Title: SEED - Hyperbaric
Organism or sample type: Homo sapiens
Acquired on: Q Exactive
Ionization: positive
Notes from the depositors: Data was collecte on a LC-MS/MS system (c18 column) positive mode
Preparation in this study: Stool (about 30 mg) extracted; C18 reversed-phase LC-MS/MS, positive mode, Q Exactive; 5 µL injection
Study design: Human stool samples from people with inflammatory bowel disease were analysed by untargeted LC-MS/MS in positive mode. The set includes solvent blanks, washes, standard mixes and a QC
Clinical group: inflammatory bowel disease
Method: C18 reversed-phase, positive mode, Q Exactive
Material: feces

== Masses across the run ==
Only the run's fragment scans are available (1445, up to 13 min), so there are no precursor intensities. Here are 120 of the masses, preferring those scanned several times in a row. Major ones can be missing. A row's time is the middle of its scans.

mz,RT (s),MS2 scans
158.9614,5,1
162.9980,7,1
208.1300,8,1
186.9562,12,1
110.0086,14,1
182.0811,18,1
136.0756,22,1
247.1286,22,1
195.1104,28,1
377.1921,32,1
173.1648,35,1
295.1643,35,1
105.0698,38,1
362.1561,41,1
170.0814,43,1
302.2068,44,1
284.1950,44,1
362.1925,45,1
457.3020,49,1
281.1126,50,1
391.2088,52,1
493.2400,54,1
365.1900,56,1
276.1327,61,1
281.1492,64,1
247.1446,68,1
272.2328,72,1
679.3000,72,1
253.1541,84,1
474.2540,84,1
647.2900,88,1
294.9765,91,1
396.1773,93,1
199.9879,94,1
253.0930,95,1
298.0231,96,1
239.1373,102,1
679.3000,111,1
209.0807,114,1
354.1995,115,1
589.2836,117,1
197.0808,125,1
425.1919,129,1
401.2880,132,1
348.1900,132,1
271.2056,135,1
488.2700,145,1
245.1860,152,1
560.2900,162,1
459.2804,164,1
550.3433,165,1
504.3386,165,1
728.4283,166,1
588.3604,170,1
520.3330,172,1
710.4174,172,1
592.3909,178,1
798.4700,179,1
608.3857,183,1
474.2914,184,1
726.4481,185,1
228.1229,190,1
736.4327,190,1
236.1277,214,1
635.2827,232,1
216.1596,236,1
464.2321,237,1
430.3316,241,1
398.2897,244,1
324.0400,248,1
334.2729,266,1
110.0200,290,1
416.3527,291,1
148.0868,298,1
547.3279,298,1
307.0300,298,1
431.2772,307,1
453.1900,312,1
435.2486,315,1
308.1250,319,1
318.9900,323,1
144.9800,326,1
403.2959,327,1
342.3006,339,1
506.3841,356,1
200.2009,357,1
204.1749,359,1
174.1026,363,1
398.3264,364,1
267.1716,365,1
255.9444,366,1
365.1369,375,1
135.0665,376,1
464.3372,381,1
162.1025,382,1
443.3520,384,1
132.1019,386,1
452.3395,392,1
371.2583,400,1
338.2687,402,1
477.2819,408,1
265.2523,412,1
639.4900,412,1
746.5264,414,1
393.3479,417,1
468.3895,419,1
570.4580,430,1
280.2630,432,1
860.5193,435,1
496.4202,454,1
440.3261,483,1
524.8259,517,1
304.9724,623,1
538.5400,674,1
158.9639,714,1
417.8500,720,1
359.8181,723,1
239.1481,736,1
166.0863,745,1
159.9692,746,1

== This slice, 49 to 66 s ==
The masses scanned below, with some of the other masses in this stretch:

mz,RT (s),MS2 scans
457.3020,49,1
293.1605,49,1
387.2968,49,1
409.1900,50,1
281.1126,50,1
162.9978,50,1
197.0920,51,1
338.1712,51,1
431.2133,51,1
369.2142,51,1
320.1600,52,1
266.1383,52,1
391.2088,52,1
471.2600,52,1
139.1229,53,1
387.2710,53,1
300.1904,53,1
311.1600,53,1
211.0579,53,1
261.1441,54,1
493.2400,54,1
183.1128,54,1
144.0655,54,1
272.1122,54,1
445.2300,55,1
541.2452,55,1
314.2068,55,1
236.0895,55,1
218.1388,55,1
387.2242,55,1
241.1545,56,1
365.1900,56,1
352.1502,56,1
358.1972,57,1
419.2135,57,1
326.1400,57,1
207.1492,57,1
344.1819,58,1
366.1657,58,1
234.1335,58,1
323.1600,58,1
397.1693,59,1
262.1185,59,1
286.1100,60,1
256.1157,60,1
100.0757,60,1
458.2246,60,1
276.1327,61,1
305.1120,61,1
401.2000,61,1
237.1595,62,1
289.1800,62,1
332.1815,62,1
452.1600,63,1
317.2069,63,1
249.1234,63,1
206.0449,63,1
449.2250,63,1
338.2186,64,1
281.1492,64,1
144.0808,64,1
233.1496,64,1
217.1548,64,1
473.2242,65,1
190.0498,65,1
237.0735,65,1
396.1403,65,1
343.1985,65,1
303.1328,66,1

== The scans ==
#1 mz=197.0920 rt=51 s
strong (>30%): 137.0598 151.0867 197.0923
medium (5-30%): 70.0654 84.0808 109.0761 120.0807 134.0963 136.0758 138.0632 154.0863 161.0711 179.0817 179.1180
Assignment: C9H13N2O3+; most likely C9H12N2O3 as [M+H]+. No structure assigned. Confidence 0.82.
Possible structures for C9H12N2O3 [M+H]+ (probability):
  2-(3,4-dihydroxyphenyl)ethylurea, NC(=O)NCCc1ccc(O)c(O)c1 (in silico), p=10%
  none of these, p=90%
Annotated peaks:
  197.0923: C9H13N2O3+ precursor
  179.0817: C9H11N2O2+ loss of H2O
  161.0711: C9H9N2O+ loss of 2 H2O
  154.0863: C8H12NO2+ loss of HNCO
  151.0867: C8H11N2O+ loss of CH2O2
  137.0598: C8H9O2+ loss of CH4N2O
  136.0758: C8H10NO+ loss of CH3NO2
  120.0807: C8H10N+ loss of CH3NO3
  109.0761: C6H9N2+ loss of C3H4O3
  84.0808: C5H10N+
  70.0654: C4H8N+

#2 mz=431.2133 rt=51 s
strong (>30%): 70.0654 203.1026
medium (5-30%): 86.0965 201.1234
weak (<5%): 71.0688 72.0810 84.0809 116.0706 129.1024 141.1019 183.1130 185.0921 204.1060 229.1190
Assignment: C18H31N4O8+; most likely C18H30N4O8 as [M+H]+. No structure assigned. Confidence 1.00. Class: Polypeptides.
Possible structures for C18H30N4O8 [M+H]+ (probability):
  CCC(C)C(NC(=O)C(N)CC(=O)O)C(=O)N1CCCC1C(=O)NC(CO)C(=O)O (in silico), p=11%
  CC(C)CC(NC(=O)C(N)CC(=O)O)C(=O)N1CCCC1C(=O)NC(CO)C(=O)O (in silico), p=6%
  none of these, p=83%
Annotated peaks:
  203.1026: C8H15N2O4+
  201.1234: C9H17N2O3+
  86.0965: C5H12N+
  70.0654: C4H8N+

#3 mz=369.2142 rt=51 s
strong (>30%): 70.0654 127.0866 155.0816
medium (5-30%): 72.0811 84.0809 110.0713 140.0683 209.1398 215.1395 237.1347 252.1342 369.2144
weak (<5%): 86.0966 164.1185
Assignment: C17H29N4O5+; most likely C17H28N4O5 as [M+H]+. No structure assigned. Confidence 0.98.
Possible structures for C17H28N4O5 [M+H]+ (probability):
  CC(C)C(NC(=O)C1CCCN1C(=O)C1CCCN1C(=O)CN)C(=O)O (in silico), p=22%
  none of these, p=78%
Annotated peaks:
  369.2144: C17H29N4O5+ precursor
  252.1342: C12H18N3O3+
  237.1347: C11H17N4O2+
  215.1395: C10H19N2O3+
  209.1398: C10H17N4O+
  155.0816: C7H11N2O2+
  127.0866: C6H11N2O+
  110.0713: C5H8N3+
  86.0966: C5H12N+
  84.0809: C5H10N+
  72.0811: C4H10N+
  70.0654: C4H8N+

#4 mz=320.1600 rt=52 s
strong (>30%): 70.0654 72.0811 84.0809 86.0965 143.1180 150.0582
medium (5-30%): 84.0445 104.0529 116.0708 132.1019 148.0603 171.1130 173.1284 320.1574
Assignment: Tentative composition C16H22N3O4+. This ion alone may not settle the call. Confidence 0.89.
Annotated peaks:
  320.1574: C16H22N3O4+ precursor
  173.1284: C8H17N2O2+
  171.1130: C8H15N2O2+
  148.0603: C5H10NO4+
  143.1180: C7H15N2O+
  132.1019: C6H14NO2+
  116.0708: C5H10NO2+
  86.0965: C5H12N+
  84.0809: C5H10N+
  84.0445: C4H6NO+
  72.0811: C4H10N+
  70.0654: C4H8N+

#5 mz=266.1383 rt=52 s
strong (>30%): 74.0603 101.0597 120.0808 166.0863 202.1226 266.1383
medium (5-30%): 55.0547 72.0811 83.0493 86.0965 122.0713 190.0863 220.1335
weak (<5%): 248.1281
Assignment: Ion formula C14H20NO4+; adduct and structure open. Confidence 1.00. Class: Carboxylic acids and derivatives.
Annotated peaks:
  266.1383: C14H20NO4+ precursor
  248.1281: C14H18NO3+ loss of H2O
  220.1335: C13H18NO2+ loss of CH2O2
  202.1226: C13H16NO+ loss of CH2O2 + H2O
  190.0863: C11H12NO2+ loss of C3H8O2
  166.0863: C9H12NO2+
  120.0808: C8H10N+
  101.0597: C5H9O2+
  86.0965: C5H12N+
  83.0493: C5H7O+
  74.0603: C3H8NO+
  72.0811: C4H10N+
  55.0547: C4H7+

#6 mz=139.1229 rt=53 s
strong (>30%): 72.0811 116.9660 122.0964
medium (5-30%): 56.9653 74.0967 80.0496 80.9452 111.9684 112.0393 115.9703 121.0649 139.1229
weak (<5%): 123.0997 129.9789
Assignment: Ion formula C8H15N2+; adduct and structure open. Confidence 0.99.
Annotated peaks:
  139.1229: C8H15N2+ precursor
  122.0964: C8H12N+ loss of NH3
  80.0496: C5H6N+ loss of C3H9N
  74.0967: C4H12N+ loss of C4H3N
  72.0811: C4H10N+ loss of C4H5N

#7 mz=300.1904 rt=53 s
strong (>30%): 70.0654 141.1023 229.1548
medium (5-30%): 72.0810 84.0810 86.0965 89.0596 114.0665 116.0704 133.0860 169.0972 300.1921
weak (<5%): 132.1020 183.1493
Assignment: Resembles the [M+H]+ spectrum of diprotin A (CCC(C)C(N)C(=O)N1CCCC1C(=O)NC(C(=O)O)C(C)CC, m/z 342.2387); the precursor differs by -C3H6. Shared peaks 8, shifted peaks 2. Formula C14H25N3O4, [M+H]+. The scaffold is a hypothesis.
Annotated peaks:
  300.1921: C14H26N3O4+ precursor
  229.1548: C11H21N2O3+ loss of C3H5NO
  183.1493: C10H19N2O+
  169.0972: C8H13N2O2+
  141.1023: C7H13N2O+
  132.1020: C6H14NO2+
  116.0704: C5H10NO2+
  86.0965: C5H12N+
  84.0810: C5H10N+
  72.0810: C4H10N+
  70.0654: C4H8N+

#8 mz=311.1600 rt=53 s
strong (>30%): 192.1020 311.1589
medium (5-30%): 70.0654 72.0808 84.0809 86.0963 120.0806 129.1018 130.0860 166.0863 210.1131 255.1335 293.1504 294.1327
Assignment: Ion formula C15H23N2O5+; adduct and structure open. May be an in-source fragment. Confidence 0.96.
Annotated peaks:
  311.1589: C15H23N2O5+ precursor
  294.1327: C15H20NO5+ loss of NH3
  293.1504: C15H21N2O4+ loss of H2O
  255.1335: C12H19N2O4+ loss of C3H4O
  210.1131: C11H16NO3+
  192.1020: C11H14NO2+
  166.0863: C9H12NO2+
  130.0860: C6H12NO2+
  129.1018: C6H13N2O+
  120.0806: C8H10N+
  86.0963: C5H12N+
  84.0809: C5H10N+
  72.0808: C4H10N+
  70.0654: C4H8N+

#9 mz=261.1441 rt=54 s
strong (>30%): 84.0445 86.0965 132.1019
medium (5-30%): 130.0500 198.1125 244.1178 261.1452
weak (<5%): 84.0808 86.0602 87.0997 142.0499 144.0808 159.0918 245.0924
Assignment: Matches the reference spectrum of gamma-Glutamylleucine. Formula C11H20N2O5, ion [M+H]+, structure OC(=O)C(CC(C)C)N=C(O)CCC(N)C(=O)O. Stereochemistry is not determined.
Annotated peaks:
  261.1452: C11H21N2O5+ precursor
  244.1178: C11H18NO5+ loss of NH3
  198.1125: C10H16NO3+ loss of CH5NO2
  142.0499: C6H8NO3+
  132.1019: C6H14NO2+
  130.0500: C5H8NO3+
  86.0965: C5H12N+
  86.0602: C4H8NO+
  84.0445: C4H6NO+

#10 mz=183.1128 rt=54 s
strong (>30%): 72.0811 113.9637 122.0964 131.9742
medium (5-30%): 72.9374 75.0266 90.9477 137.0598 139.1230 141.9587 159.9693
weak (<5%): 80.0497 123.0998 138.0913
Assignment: Tentative composition C9H15N2O2+. This ion alone may not settle the call. Confidence 0.52.
Annotated peaks:
  139.1230: C8H15N2+ loss of CO2
  138.0913: C8H12NO+ loss of CH3NO
  137.0598: C8H9O2+ loss of CH6N2
  122.0964: C8H12N+ loss of CH3NO2
  80.0497: C5H6N+
  72.0811: C4H10N+

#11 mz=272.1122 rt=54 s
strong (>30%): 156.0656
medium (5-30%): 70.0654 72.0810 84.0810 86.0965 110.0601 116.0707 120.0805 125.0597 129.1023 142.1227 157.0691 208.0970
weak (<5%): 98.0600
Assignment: C12H18NO6+; most likely C12H17NO6 as [M+H]+. No structure assigned. Confidence 0.79.
Annotated peaks:
  208.0970: C11H14NO3+ loss of CH2O2 + H2O
  156.0656: C7H10NO3+
  142.1227: C8H16NO+
  125.0597: C7H9O2+
  120.0805: C8H10N+
  116.0707: C5H10NO2+
  110.0601: C6H8NO+
  86.0965: C5H12N+
  84.0810: C5H10N+
  72.0810: C4H10N+
  70.0654: C4H8N+

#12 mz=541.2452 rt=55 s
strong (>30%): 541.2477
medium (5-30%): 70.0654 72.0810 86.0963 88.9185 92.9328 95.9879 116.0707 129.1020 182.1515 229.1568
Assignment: By mass alone: 116.0707 C5H10NO2+, 86.0963 C5H12N+, 72.0810 C4H10N+, 70.0654 C4H8N+. No formula scored well. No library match.

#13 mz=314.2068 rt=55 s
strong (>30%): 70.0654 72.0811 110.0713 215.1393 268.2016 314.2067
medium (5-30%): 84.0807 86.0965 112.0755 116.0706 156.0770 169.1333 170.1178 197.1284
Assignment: C15H28N3O4+; most likely C15H27N3O4 as [M+H]+. No structure assigned. Confidence 0.94.
Possible structures for C15H27N3O4 [M+H]+ (probability):
  Val-Pro-Val, CC(C)C(N)C(=O)N1CCCC1C(=O)NC(C(=O)O)C(C)C, p=22%
  Pro-Val-Val, CC(C)C(NC(=O)C(NC(=O)C1CCCN1)C(C)C)C(=O)O, p=8%
  Val-Val-Pro, CC(C)C(N)C(=O)NC(C(=O)N1CCCC1C(=O)O)C(C)C, p=6%
  none of these, p=64%
Annotated peaks:
  314.2067: C15H28N3O4+ precursor
  268.2016: C14H26N3O2+ loss of CH2O2
  215.1393: C10H19N2O3+ loss of C5H9NO
  197.1284: C10H17N2O2+
  170.1178: C9H16NO2+
  169.1333: C9H17N2O+
  156.0770: C6H10N3O2+
  116.0706: C5H10NO2+
  110.0713: C5H8N3+
  86.0965: C5H12N+
  84.0807: C5H10N+
  72.0811: C4H10N+
  70.0654: C4H8N+

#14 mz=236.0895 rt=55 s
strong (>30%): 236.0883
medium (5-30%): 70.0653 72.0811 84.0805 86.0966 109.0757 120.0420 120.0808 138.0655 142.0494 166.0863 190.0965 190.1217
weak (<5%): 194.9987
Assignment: Tentative composition C10H15NNaO4+. Confidence 0.53.
Annotated peaks:
  236.0883: C10H15NNaO4+ precursor
  166.0863: C9H12NO2+ loss of CH3NaO2
  142.0494: C6H8NO3+ loss of C4H7NaO
  120.0808: C8H10N+
  120.0420: C5H7NNaO+
  86.0966: C5H12N+
  84.0805: C5H10N+
  72.0811: C4H10N+
  70.0653: C4H8N+

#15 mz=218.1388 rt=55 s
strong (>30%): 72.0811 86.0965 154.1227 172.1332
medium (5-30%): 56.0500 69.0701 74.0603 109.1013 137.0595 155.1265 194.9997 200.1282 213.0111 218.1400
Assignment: Ion formula C10H20NO4+; adduct and structure open. Confidence 1.00.
Annotated peaks:
  218.1400: C10H20NO4+ precursor
  200.1282: C10H18NO3+ loss of H2O
  172.1332: C9H18NO2+ loss of CH2O2
  154.1227: C9H16NO+ loss of CH2O2 + H2O
  137.0595: C8H9O2+
  109.1013: C8H13+
  86.0965: C5H12N+
  74.0603: C3H8NO+
  72.0811: C4H10N+
  69.0701: C5H9+
  56.0500: C3H6N+

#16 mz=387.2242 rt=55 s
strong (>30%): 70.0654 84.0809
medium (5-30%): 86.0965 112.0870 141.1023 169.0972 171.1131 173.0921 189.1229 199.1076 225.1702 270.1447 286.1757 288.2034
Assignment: C17H31N4O6+; most likely C17H30N4O6 as [M+H]+. No structure assigned. Confidence 0.94.
Possible structures for C17H30N4O6 [M+H]+ (probability):
  CC(NC(=O)C1CCCN1C(=O)C(N)C(C)O)C(=O)NC(C(=O)O)C(C)C (in silico), p=20%
  none of these, p=80%
Annotated peaks:
  286.1757: C13H24N3O4+
  270.1447: C12H20N3O4+
  225.1702: C11H21N4O+
  199.1076: C9H15N2O3+
  189.1229: C8H17N2O3+
  173.0921: C7H13N2O3+
  171.1131: C8H15N2O2+
  169.0972: C8H13N2O2+
  141.1023: C7H13N2O+
  112.0870: C5H10N3+
  86.0965: C5H12N+
  84.0809: C5H10N+
  70.0654: C4H8N+

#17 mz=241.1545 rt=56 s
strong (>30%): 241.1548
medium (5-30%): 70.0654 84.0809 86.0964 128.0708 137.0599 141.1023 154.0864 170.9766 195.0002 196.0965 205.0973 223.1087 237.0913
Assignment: Ion formula C12H21N2O3+; adduct and structure open. Confidence 0.91.
Annotated peaks:
  241.1548: C12H21N2O3+ precursor
  196.0965: C10H14NO3+ loss of C2H7N
  154.0864: C8H12NO2+ loss of C4H9NO
  141.1023: C7H13N2O+
  137.0599: C8H9O2+
  128.0708: C6H10NO2+
  86.0964: C5H12N+
  84.0809: C5H10N+
  70.0654: C4H8N+

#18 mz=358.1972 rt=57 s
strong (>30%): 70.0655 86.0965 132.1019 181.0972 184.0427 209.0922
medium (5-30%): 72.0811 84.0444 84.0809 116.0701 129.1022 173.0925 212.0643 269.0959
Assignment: C16H28N3O6+; most likely C16H27N3O6 as [M+H]+. No structure assigned. Confidence 0.95.
Possible structures for C16H27N3O6 [M+H]+ (probability):
  Glu-Pro-Ile, CCC(C)C(NC(=O)C1CCCN1C(=O)C(N)CCC(=O)O)C(=O)O, p=15%
  Glu-Pro-Leu, CC(C)CC(NC(=O)C1CCCN1C(=O)C(N)CCC(=O)O)C(=O)O, p=8%
  Glu-Ile-Pro, CCC(C)C(NC(=O)C(N)CCC(=O)O)C(=O)N1CCCC1C(=O)O, p=6%
  none of these, p=71%
Annotated peaks:
  209.0922: C10H13N2O3+
  181.0972: C9H13N2O2+
  173.0925: C7H13N2O3+
  132.1019: C6H14NO2+
  129.1022: C6H13N2O+
  116.0701: C5H10NO2+
  86.0965: C5H12N+
  84.0809: C5H10N+
  84.0444: C4H6NO+
  72.0811: C4H10N+
  70.0655: C4H8N+

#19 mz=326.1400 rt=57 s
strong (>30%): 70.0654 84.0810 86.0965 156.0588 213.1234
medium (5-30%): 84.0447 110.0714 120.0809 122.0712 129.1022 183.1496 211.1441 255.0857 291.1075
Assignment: By mass alone: 122.0712 C6H8N3+, 120.0809 C8H10N+, 110.0714 C5H8N3+, 86.0965 C5H12N+, 84.0810 C5H10N+, 84.0447 C4H6NO+, 70.0654 C4H8N+. No formula scored well. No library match.

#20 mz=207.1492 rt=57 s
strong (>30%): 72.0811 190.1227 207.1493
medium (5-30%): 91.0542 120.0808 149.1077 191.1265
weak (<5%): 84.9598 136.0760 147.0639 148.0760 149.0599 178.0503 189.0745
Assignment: C12H19N2O+; most likely C12H18N2O as [M+H]+. No structure assigned. Confidence 0.98.
Possible structures for C12H18N2O [M+H]+ (probability):
  N-(4-aminobutyl)-2-phenylacetamide, NCCCCNC(=O)Cc1ccccc1 (in silico), p=22%
  none of these, p=78%
Annotated peaks:
  207.1493: C12H19N2O+ precursor
  190.1227: C12H16NO+ loss of NH3
  149.1077: C9H13N2+ loss of C3H6O
  120.0808: C8H10N+ loss of C4H9NO
  91.0542: C7H7+
  72.0811: C4H10N+

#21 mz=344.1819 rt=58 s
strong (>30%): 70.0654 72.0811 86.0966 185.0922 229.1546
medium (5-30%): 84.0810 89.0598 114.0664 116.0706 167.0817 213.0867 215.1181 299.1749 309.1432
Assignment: C15H26N3O6+; most likely C15H25N3O6 as [M+H]+. No structure assigned. Confidence 0.95.
Annotated peaks:
  309.1432: C15H21N2O5+ loss of H2O + NH3
  229.1546: C11H21N2O3+
  215.1181: C13H15N2O+
  213.0867: C9H13N2O4+
  185.0922: C8H13N2O3+
  167.0817: C8H11N2O2+
  116.0706: C5H10NO2+
  114.0664: C4H8N3O+
  89.0598: C4H9O2+
  86.0966: C5H12N+
  84.0810: C5H10N+
  72.0811: C4H10N+
  70.0654: C4H8N+

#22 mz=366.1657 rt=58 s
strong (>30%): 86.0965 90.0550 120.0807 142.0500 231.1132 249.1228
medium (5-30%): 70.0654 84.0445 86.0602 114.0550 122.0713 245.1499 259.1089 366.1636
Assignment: C17H24N3O6+; most likely C17H23N3O6 as [M+H]+. No structure assigned. Confidence 0.92. Class: Polypeptides.
Possible structures for C17H23N3O6 [M+H]+ (probability):
  Glu-Phe-Ala, CC(NC(=O)C(Cc1ccccc1)NC(=O)C(N)CCC(=O)O)C(=O)O, p=53%
  none of these, p=47%
Annotated peaks:
  366.1636: C17H24N3O6+ precursor
  259.1089: C14H15N2O3+
  249.1228: C13H17N2O3+
  245.1499: C11H21N2O4+
  231.1132: C13H15N2O2+
  142.0500: C6H8NO3+
  122.0713: C6H8N3+
  120.0807: C8H10N+
  114.0550: C5H8NO2+
  90.0550: C3H8NO2+
  86.0965: C5H12N+
  86.0602: C4H8NO+
  84.0445: C4H6NO+
  70.0654: C4H8N+

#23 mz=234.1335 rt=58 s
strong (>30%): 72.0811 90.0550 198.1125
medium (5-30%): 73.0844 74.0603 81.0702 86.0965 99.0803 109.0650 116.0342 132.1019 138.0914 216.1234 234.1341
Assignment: C10H20NO5+; most likely C10H19NO5 as [M+H]+. No structure assigned. Confidence 0.91.
Possible structures for C10H19NO5 [M+H]+ (probability):
  CC(O)C(C)(C)C(O)C(=O)NCCC(=O)O, p=20%
  CCC(C)(CO)C(O)C(=O)NCCC(=O)O (in silico), p=10%
  CC(C)(CCO)C(O)C(=O)NCCC(=O)O, p=3%
  none of these, p=67%
Annotated peaks:
  234.1341: C10H20NO5+ precursor
  216.1234: C10H18NO4+ loss of H2O
  198.1125: C10H16NO3+ loss of 2 H2O
  138.0914: C8H12NO+
  132.1019: C6H14NO2+
  116.0342: C4H6NO3+
  109.0650: C7H9O+
  99.0803: C6H11O+
  90.0550: C3H8NO2+
  86.0965: C5H12N+
  81.0702: C6H9+
  74.0603: C3H8NO+
  72.0811: C4H10N+

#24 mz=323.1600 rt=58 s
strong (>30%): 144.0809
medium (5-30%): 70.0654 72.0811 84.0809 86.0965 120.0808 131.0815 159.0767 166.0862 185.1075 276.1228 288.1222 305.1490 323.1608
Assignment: C16H23N2O5+; most likely C16H22N2O5 as [M+H]+. No structure assigned. Confidence 0.98.
Annotated peaks:
  323.1608: C16H23N2O5+ precursor
  305.1490: C16H21N2O4+ loss of H2O
  288.1222: C16H18NO4+ loss of H2O + NH3
  276.1228: C15H18NO4+ loss of CH5NO
  185.1075: C12H13N2+
  166.0862: C9H12NO2+
  159.0767: C6H11N2O3+
  144.0809: C10H10N+
  131.0815: C5H11N2O2+
  120.0808: C8H10N+
  86.0965: C5H12N+
  84.0809: C5H10N+
  72.0811: C4H10N+
  70.0654: C4H8N+

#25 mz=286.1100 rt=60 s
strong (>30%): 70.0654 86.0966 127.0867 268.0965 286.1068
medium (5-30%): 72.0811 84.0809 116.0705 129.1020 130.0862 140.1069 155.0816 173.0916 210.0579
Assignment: By mass alone: 116.0705 C5H10NO2+, 86.0966 C5H12N+, 84.0809 C5H10N+, 72.0811 C4H10N+, 70.0654 C4H8N+. No formula scored well. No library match.

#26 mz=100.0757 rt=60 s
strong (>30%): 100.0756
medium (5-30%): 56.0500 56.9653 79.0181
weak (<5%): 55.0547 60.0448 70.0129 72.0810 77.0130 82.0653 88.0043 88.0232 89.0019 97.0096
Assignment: Tentative composition C5H10NO+. May be an in-source fragment.

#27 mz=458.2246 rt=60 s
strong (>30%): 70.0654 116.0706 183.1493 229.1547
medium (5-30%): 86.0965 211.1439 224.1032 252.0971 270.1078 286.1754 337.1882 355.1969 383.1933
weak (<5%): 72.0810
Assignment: C19H32N5O8+; most likely C19H31N5O8 as [M+H]+. No structure assigned. Confidence 0.97.
Annotated peaks:
  383.1933: C17H27N4O6+ loss of C2H5NO2
  355.1969: C16H27N4O5+
  337.1882: C16H25N4O4+
  286.1754: C13H24N3O4+
  270.1078: C11H16N3O5+
  252.0971: C11H14N3O4+
  229.1547: C11H21N2O3+
  224.1032: C10H14N3O3+
  211.1439: C11H19N2O2+
  183.1493: C10H19N2O+
  116.0706: C5H10NO2+
  86.0965: C5H12N+
  72.0810: C4H10N+
  70.0654: C4H8N+

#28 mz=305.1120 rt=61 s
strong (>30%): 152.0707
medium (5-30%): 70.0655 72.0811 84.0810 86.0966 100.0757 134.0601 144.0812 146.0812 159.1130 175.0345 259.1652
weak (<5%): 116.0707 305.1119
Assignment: C15H17N2O5+; most likely C15H16N2O5 as [M+H]+. No structure assigned. Confidence 0.92.
Annotated peaks:
  305.1119: C15H17N2O5+ precursor
  175.0345: C5H7N2O5+
  152.0707: C8H10NO2+
  146.0812: C6H12NO3+
  144.0812: C10H10N+
  134.0601: C8H8NO+
  116.0707: C5H10NO2+
  100.0757: C5H10NO+
  86.0966: C5H12N+
  84.0810: C5H10N+
  72.0811: C4H10N+
  70.0655: C4H8N+

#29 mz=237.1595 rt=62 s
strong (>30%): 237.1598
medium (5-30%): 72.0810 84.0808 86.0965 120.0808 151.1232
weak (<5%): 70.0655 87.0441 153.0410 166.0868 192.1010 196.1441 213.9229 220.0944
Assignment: Ion formula C13H21N2O2+; adduct and structure open. Confidence 0.99.
Annotated peaks:
  237.1598: C13H21N2O2+ precursor
  166.0868: C9H12NO2+ loss of C4H9N
  151.1232: C9H15N2+ loss of C4H6O2
  120.0808: C8H10N+
  87.0441: C4H7O2+
  86.0965: C5H12N+
  84.0808: C5H10N+
  72.0810: C4H10N+
  70.0655: C4H8N+

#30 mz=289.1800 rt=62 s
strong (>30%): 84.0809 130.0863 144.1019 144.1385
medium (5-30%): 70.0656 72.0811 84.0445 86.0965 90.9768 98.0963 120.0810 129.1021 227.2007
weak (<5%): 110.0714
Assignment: By mass alone: 144.1385 C8H18NO+, 98.0963 C6H12N+, 86.0965 C5H12N+, 84.0809 C5H10N+, 84.0445 C4H6NO+, 72.0811 C4H10N+, 70.0656 C4H8N+. No formula scored well. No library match.

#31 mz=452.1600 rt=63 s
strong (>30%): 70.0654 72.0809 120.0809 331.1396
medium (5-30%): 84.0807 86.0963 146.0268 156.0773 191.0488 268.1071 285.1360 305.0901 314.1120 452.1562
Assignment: Tentative composition C19H26N5O6S+. Confidence 0.53.
Annotated peaks:
  452.1562: C19H26N5O6S+ precursor
  331.1396: C16H19N4O4+
  314.1120: C8H20N5O6S+
  156.0773: C6H10N3O2+
  146.0268: C5H8NO2S+
  120.0809: C8H10N+
  86.0963: C5H12N+
  84.0807: C5H10N+
  72.0809: C4H10N+
  70.0654: C4H8N+

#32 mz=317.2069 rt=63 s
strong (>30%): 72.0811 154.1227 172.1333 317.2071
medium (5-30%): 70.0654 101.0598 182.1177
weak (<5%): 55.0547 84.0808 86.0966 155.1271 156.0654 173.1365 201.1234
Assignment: C15H29N2O5+; most likely C15H28N2O5 as [M+H]+. No structure assigned. Confidence 0.97. Class: Carboxylic acids and derivatives.
Possible structures for C15H28N2O5 [M+H]+ (probability):
  CCC(O)CC(=O)NC(C(=O)NC(C(=O)O)C(C)C)C(C)C (in silico), p=12%
  none of these, p=88%
Annotated peaks:
  317.2071: C15H29N2O5+ precursor
  182.1177: C10H16NO2+
  172.1333: C9H18NO2+
  154.1227: C9H16NO+
  101.0598: C5H9O2+
  72.0811: C4H10N+
  70.0654: C4H8N+
  55.0547: C4H7+

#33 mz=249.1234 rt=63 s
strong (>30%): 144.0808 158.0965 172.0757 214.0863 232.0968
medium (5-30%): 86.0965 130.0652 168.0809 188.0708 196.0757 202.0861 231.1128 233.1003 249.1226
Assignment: C13H17N2O3+; most likely C13H16N2O3 as [M+H]+. No structure assigned. Confidence 0.80.
Possible structures for C13H16N2O3 [M+H]+ (probability):
  2-amino-3-[2-(2-hydroxyethyl)-1H-indol-3-yl]propanoic acid, NC(Cc1c(CCO)[nH]c2ccccc12)C(=O)O, p=19%
  NC(CC12OCCC1Nc1ccccc12)C(=O)O, p=3%
  NC(CC12CCOC1Nc1ccccc12)C(=O)O, p=3%
  none of these, p=75%
Annotated peaks:
  249.1226: C13H17N2O3+ precursor
  232.0968: C13H14NO3+ loss of NH3
  231.1128: C13H15N2O2+ loss of H2O
  214.0863: C13H12NO2+ loss of H2O + NH3
  202.0861: C12H12NO2+ loss of CH5NO
  196.0757: C13H10NO+ loss of 2 H2O + NH3
  188.0708: C11H10NO2+ loss of C2H7NO
  172.0757: C11H10NO+ loss of C2H7NO2
  168.0809: C12H10N+
  158.0965: C11H12N+ loss of C2H5NO3
  144.0808: C10H10N+
  130.0652: C9H8N+
  86.0965: C5H12N+

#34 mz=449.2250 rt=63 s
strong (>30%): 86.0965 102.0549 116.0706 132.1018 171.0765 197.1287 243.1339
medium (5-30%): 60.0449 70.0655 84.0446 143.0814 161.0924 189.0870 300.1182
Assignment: C18H33N4O9+; most likely C18H32N4O9 as [M+H]+. No structure assigned. Confidence 0.96.
Possible structures for C18H32N4O9 [M+H]+ (probability):
  CC(C)CC(NC(=O)C(CCC(=O)O)NC(=O)C(NC(=O)C(N)CO)C(C)O)C(=O)O (in silico), p=12%
  CCC(C)C(NC(=O)C(CCC(=O)O)NC(=O)C(NC(=O)C(N)CO)C(C)O)C(=O)O (in silico), p=3%
  none of these, p=85%
Annotated peaks:
  300.1182: C12H18N3O6+
  243.1339: C11H19N2O4+
  197.1287: C10H17N2O2+
  189.0870: C7H13N2O4+
  171.0765: C7H11N2O3+
  161.0924: C6H13N2O3+
  143.0814: C6H11N2O2+
  132.1018: C6H14NO2+
  116.0706: C5H10NO2+
  102.0549: C4H8NO2+
  86.0965: C5H12N+
  84.0446: C4H6NO+
  70.0655: C4H8N+
  60.0449: C2H6NO+

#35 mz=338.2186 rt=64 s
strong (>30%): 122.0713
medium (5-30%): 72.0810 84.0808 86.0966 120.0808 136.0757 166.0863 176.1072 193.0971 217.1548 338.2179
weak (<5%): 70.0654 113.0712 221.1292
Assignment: Tentative composition C16H28N5O3+. Confidence 0.55.
Annotated peaks:
  338.2179: C16H28N5O3+ precursor
  217.1548: C10H21N2O3+
  193.0971: C10H13N2O2+
  176.1072: C11H14NO+
  166.0863: C9H12NO2+
  136.0757: C8H10NO+
  122.0713: C6H8N3+
  120.0808: C8H10N+
  86.0966: C5H12N+
  84.0808: C5H10N+
  72.0810: C4H10N+
  70.0654: C4H8N+

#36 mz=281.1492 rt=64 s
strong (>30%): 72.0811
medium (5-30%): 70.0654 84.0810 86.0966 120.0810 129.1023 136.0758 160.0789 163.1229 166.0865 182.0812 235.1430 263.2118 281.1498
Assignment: Likely Val-Tyr, CC(C)C(N)C(=O)NC(Cc1ccc(O)cc1)C(=O)O or a close isomer (C14H20N2O4, [M+H]+). Confidence 0.79. Class: Carboxylic acids and derivatives.
Possible structures for C14H20N2O4 [M+H]+ (probability):
  Val-Tyr, CC(C)C(N)C(=O)NC(Cc1ccc(O)cc1)C(=O)O, p=43%
  none of these, p=57%
Annotated peaks:
  281.1498: C14H21N2O4+ precursor
  182.0812: C9H12NO3+ loss of C5H9NO
  166.0865: C9H12NO2+
  163.1229: C10H15N2+
  136.0758: C8H10NO+
  129.1023: C6H13N2O+
  120.0810: C8H10N+
  86.0966: C5H12N+
  84.0810: C5H10N+
  72.0811: C4H10N+
  70.0654: C4H8N+

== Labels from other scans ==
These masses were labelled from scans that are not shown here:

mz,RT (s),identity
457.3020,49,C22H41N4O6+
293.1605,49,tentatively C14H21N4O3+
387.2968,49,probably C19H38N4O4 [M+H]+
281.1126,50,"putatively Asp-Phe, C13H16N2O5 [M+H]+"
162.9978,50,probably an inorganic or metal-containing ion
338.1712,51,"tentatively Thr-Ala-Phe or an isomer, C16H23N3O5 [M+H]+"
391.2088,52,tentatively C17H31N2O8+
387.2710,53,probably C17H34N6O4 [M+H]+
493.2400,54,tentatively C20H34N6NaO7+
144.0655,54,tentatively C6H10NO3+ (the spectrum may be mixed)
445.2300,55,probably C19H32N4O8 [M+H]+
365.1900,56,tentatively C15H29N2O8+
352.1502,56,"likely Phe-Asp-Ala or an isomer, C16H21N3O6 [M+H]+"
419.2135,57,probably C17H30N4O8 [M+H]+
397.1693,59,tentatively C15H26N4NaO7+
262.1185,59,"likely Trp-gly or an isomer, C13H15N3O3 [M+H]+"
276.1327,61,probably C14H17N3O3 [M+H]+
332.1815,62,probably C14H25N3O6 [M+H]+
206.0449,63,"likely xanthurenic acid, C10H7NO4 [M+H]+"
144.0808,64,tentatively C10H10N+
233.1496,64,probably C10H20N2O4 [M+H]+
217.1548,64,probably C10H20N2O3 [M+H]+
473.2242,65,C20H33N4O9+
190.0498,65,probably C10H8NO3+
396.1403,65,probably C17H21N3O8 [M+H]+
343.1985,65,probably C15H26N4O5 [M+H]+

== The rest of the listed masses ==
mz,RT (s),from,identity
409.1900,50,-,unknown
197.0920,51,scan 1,probably C9H12N2O3 [M+H]+
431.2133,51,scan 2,probably C18H30N4O8 [M+H]+
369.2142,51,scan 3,probably C17H28N4O5 [M+H]+
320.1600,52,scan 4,tentatively C16H22N3O4+
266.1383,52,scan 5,C14H20NO4+
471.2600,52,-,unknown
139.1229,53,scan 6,C8H15N2+
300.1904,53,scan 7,probably C14H25N3O4 [M+H]+
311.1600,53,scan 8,probably C15H23N2O5+
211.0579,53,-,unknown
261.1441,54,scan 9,"putatively gamma-Glutamylleucine or an isomer, C11H20N2O5 [M+H]+"
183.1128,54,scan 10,tentatively C9H15N2O2+
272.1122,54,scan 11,probably C12H17NO6 [M+H]+
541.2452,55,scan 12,unknown
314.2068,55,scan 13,probably C15H27N3O4 [M+H]+
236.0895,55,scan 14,tentatively C10H15NNaO4+
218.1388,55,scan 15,C10H20NO4+
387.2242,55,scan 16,probably C17H30N4O6 [M+H]+
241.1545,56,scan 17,C12H21N2O3+
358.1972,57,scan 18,probably C16H27N3O6 [M+H]+
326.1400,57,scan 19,unknown
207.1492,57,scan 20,probably C12H18N2O [M+H]+
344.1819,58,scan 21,probably C15H25N3O6 [M+H]+
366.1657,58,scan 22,probably C17H23N3O6 [M+H]+
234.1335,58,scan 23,probably C10H19NO5 [M+H]+
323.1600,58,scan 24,probably C16H22N2O5 [M+H]+
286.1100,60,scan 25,unknown
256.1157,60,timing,probably [M+Na]+ of the molecule that gives 234.1335 (C10H19NO5)
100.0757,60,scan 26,tentatively C5H10NO+
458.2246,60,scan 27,probably C19H31N5O8 [M+H]+
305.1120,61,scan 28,probably C15H16N2O5 [M+H]+
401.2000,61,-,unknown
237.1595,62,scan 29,C13H21N2O2+
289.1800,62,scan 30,unknown
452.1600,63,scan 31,tentatively C19H26N5O6S+
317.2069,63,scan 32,probably C15H28N2O5 [M+H]+
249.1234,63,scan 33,probably C13H16N2O3 [M+H]+
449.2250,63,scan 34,probably C18H32N4O9 [M+H]+
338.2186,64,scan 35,tentatively C16H28N5O3+
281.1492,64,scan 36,"likely Val-Tyr or an isomer, C14H20N2O4 [M+H]+"
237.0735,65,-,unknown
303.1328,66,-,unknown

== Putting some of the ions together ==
- At 58 s, 2 masses probably come from one molecule, C10H19NO5: 234.1335 [M+H]+ and 256.1157 [M+Na]+.